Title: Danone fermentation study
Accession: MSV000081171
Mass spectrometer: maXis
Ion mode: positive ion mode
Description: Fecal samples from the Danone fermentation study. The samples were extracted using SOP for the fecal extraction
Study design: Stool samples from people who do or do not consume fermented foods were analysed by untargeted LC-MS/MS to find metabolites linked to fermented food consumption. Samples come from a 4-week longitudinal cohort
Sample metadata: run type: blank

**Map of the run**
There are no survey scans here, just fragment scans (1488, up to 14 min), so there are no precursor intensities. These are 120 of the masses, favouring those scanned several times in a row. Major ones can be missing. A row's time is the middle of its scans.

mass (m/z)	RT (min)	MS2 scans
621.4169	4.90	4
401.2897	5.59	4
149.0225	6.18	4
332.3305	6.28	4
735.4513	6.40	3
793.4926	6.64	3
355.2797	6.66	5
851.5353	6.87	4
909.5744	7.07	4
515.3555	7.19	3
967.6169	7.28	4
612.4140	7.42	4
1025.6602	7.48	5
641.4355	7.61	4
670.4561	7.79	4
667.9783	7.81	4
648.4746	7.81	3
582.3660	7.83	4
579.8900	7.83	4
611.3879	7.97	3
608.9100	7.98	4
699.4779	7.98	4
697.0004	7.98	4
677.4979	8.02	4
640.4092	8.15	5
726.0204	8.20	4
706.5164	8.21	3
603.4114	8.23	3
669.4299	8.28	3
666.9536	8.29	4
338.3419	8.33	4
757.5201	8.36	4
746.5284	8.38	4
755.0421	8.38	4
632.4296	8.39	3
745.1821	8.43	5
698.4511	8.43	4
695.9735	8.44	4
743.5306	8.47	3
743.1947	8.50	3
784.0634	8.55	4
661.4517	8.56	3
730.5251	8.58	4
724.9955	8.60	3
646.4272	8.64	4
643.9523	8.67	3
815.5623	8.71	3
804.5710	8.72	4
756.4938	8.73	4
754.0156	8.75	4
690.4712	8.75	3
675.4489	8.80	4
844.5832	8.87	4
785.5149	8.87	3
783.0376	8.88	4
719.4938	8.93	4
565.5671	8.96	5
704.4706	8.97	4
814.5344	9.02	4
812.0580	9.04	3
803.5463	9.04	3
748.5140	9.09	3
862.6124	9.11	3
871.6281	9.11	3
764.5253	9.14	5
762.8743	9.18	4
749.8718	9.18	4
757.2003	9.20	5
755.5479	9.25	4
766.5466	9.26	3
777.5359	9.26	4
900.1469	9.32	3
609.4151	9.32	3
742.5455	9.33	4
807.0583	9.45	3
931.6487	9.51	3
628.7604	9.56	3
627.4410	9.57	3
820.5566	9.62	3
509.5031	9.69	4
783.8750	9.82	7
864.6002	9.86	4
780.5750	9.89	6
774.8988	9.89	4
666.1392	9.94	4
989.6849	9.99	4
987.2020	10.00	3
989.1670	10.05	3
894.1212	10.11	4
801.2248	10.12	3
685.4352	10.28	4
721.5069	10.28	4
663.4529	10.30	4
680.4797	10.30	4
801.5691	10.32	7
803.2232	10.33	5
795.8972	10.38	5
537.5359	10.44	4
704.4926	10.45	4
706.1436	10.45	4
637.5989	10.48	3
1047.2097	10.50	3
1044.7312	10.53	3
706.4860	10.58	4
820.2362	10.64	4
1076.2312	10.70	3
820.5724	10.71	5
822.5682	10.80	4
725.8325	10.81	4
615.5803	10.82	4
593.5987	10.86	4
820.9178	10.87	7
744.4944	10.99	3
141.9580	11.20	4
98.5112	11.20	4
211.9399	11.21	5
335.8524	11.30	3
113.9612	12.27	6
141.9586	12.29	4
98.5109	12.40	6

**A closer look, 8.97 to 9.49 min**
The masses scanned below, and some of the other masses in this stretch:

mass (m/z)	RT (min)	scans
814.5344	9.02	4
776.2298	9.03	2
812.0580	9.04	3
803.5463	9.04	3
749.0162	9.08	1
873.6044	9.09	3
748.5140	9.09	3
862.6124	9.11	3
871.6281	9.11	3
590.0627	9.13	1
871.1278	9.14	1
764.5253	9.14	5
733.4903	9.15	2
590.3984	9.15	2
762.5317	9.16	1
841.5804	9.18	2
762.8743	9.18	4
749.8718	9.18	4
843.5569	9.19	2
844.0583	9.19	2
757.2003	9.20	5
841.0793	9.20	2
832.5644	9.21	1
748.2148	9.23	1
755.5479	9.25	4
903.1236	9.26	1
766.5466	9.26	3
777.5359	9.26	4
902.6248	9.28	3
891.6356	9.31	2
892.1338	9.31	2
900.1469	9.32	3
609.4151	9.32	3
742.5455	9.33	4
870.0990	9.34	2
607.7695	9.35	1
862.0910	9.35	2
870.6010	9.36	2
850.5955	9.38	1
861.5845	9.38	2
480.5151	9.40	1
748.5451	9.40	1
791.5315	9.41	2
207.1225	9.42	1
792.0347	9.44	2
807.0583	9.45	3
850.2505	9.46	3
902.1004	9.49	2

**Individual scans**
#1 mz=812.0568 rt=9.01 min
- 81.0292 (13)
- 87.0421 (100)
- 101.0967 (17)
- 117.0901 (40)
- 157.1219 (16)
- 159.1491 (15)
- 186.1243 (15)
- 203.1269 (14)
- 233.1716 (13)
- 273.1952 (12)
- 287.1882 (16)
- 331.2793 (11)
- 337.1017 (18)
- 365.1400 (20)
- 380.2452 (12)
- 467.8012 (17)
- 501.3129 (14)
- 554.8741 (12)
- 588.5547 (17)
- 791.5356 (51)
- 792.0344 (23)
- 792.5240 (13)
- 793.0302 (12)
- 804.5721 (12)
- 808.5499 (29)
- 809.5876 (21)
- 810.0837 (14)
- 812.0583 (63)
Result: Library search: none. No confident formula. By mass alone: 159.1491 C8H19N2O+, 101.0967 C6H13O+.

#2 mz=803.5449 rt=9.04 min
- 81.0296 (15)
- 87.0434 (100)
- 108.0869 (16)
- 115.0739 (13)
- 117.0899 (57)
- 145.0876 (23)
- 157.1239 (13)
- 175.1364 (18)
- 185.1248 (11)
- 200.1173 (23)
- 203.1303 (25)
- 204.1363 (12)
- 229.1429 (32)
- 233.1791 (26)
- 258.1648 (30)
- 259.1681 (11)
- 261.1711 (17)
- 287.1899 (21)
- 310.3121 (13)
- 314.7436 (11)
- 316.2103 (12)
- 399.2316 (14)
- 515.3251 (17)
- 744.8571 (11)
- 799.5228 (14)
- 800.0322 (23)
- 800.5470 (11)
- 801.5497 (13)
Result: Best ion formula, uncertain: C48H76NaO8+. A better scan would help confirm this. Some main peaks are unassigned, so the spectrum may be mixed.

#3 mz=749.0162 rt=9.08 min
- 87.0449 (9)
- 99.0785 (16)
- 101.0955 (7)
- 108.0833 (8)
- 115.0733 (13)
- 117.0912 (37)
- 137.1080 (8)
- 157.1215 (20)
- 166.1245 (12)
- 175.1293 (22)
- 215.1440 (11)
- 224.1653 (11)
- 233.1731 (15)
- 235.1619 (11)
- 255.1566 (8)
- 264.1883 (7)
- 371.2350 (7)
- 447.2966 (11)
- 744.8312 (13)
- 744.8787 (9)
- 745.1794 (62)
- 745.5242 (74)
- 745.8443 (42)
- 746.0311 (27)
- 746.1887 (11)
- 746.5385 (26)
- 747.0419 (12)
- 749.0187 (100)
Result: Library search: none. No confident formula. By mass alone: 137.1080 C8H13N2+, 117.0912 C6H13O2+.

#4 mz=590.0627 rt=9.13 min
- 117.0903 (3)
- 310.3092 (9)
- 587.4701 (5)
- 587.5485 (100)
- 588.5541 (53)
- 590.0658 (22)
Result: Likely inorganic or metal-containing ion. A better scan would help confirm this.

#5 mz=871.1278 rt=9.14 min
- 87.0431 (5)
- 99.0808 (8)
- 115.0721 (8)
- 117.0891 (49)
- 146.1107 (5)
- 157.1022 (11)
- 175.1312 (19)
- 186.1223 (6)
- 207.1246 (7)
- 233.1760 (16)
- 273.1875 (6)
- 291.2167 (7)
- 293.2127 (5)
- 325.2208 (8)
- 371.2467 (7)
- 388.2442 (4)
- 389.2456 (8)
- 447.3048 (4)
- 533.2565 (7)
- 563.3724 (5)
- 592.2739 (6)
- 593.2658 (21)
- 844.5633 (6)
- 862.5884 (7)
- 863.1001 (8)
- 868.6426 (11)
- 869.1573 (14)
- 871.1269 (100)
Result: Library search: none. No confident formula. By mass alone: 99.0808 C6H11O+, 87.0431 C4H7O2+.

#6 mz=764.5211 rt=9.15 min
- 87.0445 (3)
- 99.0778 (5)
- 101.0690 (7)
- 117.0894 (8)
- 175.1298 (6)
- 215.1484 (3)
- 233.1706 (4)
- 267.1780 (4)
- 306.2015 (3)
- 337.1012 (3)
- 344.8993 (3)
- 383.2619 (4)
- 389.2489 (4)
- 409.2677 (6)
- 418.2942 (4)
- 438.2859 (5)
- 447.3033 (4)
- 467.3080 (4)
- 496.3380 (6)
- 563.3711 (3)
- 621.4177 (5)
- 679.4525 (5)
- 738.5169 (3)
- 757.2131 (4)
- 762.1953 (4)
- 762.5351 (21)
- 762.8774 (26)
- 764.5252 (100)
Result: Best ion formula, uncertain: C43H75NO8P+. A better scan would help confirm this.

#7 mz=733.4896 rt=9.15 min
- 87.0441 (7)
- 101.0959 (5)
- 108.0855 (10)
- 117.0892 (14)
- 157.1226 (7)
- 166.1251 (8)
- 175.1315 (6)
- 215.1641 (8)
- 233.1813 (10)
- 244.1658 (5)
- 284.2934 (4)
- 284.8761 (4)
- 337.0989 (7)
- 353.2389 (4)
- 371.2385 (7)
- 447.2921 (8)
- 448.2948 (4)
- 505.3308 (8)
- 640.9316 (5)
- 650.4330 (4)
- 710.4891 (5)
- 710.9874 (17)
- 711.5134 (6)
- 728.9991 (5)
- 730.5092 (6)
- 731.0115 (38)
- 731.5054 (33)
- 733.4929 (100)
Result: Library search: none. No confident formula. By mass alone: 157.1226 C9H17O2+, 87.0441 C4H7O2+.

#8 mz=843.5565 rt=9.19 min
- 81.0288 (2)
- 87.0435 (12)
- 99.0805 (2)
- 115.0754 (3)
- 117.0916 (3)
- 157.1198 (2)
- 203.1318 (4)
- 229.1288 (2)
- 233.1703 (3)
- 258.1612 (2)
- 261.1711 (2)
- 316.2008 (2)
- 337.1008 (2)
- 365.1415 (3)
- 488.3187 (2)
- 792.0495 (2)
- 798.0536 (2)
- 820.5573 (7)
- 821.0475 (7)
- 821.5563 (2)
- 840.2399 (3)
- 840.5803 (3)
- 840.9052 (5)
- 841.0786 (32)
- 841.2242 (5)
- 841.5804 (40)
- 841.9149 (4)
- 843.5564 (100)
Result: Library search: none. No confident formula. By mass alone: 117.0916 C6H13O2+, 115.0754 C6H11O2+, 99.0805 C6H11O+, 87.0435 C4H7O2+.

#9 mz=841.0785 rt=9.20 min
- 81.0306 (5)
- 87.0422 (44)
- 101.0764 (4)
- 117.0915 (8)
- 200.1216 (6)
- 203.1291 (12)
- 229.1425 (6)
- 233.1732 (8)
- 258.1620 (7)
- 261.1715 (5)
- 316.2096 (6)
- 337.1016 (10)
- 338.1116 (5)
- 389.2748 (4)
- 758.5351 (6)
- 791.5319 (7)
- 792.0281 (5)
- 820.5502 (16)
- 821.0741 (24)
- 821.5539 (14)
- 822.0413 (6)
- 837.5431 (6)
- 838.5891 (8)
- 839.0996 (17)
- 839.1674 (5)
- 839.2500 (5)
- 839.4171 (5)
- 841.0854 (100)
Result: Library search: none. No confident formula. Precursor loses HF to 821.0741. By mass alone: 117.0915 C6H13O2+.

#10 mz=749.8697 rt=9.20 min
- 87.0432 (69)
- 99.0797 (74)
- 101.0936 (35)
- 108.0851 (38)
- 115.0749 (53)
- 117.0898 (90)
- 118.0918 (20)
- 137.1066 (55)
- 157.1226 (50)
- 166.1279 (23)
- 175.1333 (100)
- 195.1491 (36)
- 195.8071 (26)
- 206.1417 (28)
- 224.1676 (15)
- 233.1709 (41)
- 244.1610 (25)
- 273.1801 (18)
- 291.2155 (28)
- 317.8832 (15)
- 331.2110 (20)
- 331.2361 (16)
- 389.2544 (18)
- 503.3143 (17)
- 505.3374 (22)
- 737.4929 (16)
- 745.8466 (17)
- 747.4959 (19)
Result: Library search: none. No confident formula. By mass alone: 157.1226 C9H17O2+, 137.1066 C8H13N2+, 87.0432 C4H7O2+.

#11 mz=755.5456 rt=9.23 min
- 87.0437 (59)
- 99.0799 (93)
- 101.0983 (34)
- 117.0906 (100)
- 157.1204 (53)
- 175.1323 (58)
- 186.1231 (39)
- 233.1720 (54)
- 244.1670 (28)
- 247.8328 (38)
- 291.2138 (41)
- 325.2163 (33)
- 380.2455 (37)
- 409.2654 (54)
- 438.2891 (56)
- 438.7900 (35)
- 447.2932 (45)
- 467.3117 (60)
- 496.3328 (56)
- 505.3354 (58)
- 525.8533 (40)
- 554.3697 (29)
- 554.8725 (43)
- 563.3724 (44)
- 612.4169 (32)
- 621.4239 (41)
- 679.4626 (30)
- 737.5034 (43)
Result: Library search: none. No confident formula. By mass alone: 87.0437 C4H7O2+.

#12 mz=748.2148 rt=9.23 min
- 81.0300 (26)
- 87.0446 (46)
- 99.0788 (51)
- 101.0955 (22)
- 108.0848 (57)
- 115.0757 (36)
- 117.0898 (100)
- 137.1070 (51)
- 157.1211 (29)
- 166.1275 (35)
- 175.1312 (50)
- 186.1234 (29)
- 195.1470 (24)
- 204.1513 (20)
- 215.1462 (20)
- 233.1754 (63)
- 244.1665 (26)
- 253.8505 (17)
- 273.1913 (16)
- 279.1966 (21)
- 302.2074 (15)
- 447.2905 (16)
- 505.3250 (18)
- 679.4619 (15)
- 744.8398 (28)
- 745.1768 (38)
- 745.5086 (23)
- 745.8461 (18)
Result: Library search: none. No confident formula. By mass alone: 137.1070 C8H13N2+, 115.0757 C6H11O2+, 87.0446 C4H7O2+.

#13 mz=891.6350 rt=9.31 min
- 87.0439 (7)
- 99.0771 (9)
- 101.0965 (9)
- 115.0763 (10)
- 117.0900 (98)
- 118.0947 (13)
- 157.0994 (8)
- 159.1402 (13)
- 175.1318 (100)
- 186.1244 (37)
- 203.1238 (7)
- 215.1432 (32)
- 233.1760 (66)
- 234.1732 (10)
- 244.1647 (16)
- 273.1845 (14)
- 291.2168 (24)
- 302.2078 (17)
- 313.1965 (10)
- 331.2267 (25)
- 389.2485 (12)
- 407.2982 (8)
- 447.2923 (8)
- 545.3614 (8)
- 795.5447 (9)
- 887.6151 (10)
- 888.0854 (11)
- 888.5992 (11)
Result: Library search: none. No confident formula. By mass alone: 101.0965 C6H13O+, 87.0439 C4H7O2+.

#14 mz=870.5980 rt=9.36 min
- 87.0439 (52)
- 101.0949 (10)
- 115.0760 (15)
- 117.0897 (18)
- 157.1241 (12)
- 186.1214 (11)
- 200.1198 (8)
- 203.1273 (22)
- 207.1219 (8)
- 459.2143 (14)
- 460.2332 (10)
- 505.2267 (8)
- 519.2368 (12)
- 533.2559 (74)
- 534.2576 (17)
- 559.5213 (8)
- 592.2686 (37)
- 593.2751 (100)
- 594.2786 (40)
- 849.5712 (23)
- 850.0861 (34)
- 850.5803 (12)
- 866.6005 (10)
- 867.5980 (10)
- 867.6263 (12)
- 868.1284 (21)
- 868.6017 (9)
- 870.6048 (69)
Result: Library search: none. No confident formula. By mass alone: 115.0760 C6H11O2+, 87.0439 C4H7O2+.

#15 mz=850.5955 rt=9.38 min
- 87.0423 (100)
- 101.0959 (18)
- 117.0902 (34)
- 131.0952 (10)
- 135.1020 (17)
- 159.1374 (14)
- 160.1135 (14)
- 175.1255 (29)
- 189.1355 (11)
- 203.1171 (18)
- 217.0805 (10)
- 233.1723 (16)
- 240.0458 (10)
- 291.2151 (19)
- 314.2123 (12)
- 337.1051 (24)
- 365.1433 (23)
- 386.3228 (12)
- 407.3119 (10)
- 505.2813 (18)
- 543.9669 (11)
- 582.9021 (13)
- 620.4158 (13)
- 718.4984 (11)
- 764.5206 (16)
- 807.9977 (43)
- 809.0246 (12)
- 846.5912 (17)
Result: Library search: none. No confident formula. By mass alone: 135.1020 C6H15O3+.

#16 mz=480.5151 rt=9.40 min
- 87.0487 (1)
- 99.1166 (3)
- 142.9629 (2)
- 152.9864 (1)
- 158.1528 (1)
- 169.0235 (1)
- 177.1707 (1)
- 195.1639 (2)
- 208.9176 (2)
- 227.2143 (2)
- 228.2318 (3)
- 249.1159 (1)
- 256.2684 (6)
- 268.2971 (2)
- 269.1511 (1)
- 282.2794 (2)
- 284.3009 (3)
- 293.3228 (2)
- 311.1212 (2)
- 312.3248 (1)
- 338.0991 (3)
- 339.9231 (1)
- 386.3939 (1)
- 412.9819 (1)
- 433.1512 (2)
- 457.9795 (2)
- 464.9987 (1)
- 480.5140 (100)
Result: Best ion formula, uncertain: C32H66NO+. A better scan would help confirm this.

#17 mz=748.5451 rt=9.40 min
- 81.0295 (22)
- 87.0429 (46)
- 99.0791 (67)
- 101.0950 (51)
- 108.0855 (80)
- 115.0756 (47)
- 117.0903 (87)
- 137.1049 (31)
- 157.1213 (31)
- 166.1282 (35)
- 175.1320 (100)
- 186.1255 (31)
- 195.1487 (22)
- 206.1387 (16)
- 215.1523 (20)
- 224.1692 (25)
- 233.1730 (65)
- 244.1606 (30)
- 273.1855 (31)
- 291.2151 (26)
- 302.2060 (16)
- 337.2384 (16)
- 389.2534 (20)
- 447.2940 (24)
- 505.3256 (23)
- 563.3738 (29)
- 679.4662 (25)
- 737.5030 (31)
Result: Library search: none. No confident formula. By mass alone: 115.0756 C6H11O2+.

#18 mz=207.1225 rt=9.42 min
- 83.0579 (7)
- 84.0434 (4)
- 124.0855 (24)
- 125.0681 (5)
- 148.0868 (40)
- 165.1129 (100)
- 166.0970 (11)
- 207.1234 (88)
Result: C10H15N4O+; most likely C10H14N4O as [M+H]+. No structure assigned.
Annotated peaks: 207.1234 C10H15N4O+ (precursor); 166.0970 C8H12N3O+ (loss of C2H3N); 165.1129 C8H13N4+ (loss of C2H2O); 148.0868 C8H10N3+ (loss of C2H5NO); 84.0434 C4H6NO+

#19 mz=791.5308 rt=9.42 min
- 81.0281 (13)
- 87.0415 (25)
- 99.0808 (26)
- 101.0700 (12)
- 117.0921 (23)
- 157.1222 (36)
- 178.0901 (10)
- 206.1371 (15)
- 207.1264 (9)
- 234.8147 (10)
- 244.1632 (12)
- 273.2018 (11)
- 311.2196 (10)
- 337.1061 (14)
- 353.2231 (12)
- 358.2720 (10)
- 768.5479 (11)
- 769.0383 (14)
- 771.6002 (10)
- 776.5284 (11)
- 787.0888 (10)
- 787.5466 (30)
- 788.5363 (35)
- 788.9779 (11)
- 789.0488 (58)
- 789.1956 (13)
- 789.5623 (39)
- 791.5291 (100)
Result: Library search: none. No confident formula. By mass alone: 157.1222 C9H17O2+, 101.0700 C4H9N2O+, 99.0808 C6H11O+.

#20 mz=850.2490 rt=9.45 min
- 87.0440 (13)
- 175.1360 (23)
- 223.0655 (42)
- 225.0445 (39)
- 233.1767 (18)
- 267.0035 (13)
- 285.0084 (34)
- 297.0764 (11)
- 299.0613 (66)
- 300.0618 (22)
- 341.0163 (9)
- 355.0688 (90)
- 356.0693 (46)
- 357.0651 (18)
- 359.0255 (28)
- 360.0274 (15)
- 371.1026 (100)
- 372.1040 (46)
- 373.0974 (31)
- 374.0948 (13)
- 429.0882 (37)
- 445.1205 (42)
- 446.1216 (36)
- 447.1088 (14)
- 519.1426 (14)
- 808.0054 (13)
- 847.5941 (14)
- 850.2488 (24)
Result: Likely siloxane background ion.

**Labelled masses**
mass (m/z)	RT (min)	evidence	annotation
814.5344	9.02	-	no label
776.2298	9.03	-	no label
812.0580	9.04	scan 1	no label
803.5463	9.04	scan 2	tentatively C48H76NaO8+ (the spectrum may be mixed)
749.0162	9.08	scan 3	no label
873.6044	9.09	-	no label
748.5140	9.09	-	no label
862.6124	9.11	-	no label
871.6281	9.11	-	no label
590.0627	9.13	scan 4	probably an inorganic or metal-containing ion
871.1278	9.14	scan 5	no label
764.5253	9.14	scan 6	tentatively C43H75NO8P+
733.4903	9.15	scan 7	no label
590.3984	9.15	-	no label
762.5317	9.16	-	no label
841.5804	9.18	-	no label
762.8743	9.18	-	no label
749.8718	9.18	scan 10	no label
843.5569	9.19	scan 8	no label
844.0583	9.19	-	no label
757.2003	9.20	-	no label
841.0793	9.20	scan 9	no label
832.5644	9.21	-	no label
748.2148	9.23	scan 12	no label
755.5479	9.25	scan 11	no label
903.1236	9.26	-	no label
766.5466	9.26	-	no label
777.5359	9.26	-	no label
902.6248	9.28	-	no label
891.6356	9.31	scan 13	no label
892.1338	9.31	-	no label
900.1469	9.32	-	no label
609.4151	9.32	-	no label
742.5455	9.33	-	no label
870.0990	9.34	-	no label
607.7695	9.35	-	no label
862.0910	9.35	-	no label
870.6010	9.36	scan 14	no label
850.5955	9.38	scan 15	no label
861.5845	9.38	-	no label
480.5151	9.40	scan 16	tentatively C32H66NO+
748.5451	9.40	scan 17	no label
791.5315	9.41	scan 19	no label
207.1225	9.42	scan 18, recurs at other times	probably C10H14N4O [M+H]+ (perhaps background, or a peak's tail)
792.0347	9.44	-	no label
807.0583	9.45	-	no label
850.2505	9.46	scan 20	probably a siloxane background ion
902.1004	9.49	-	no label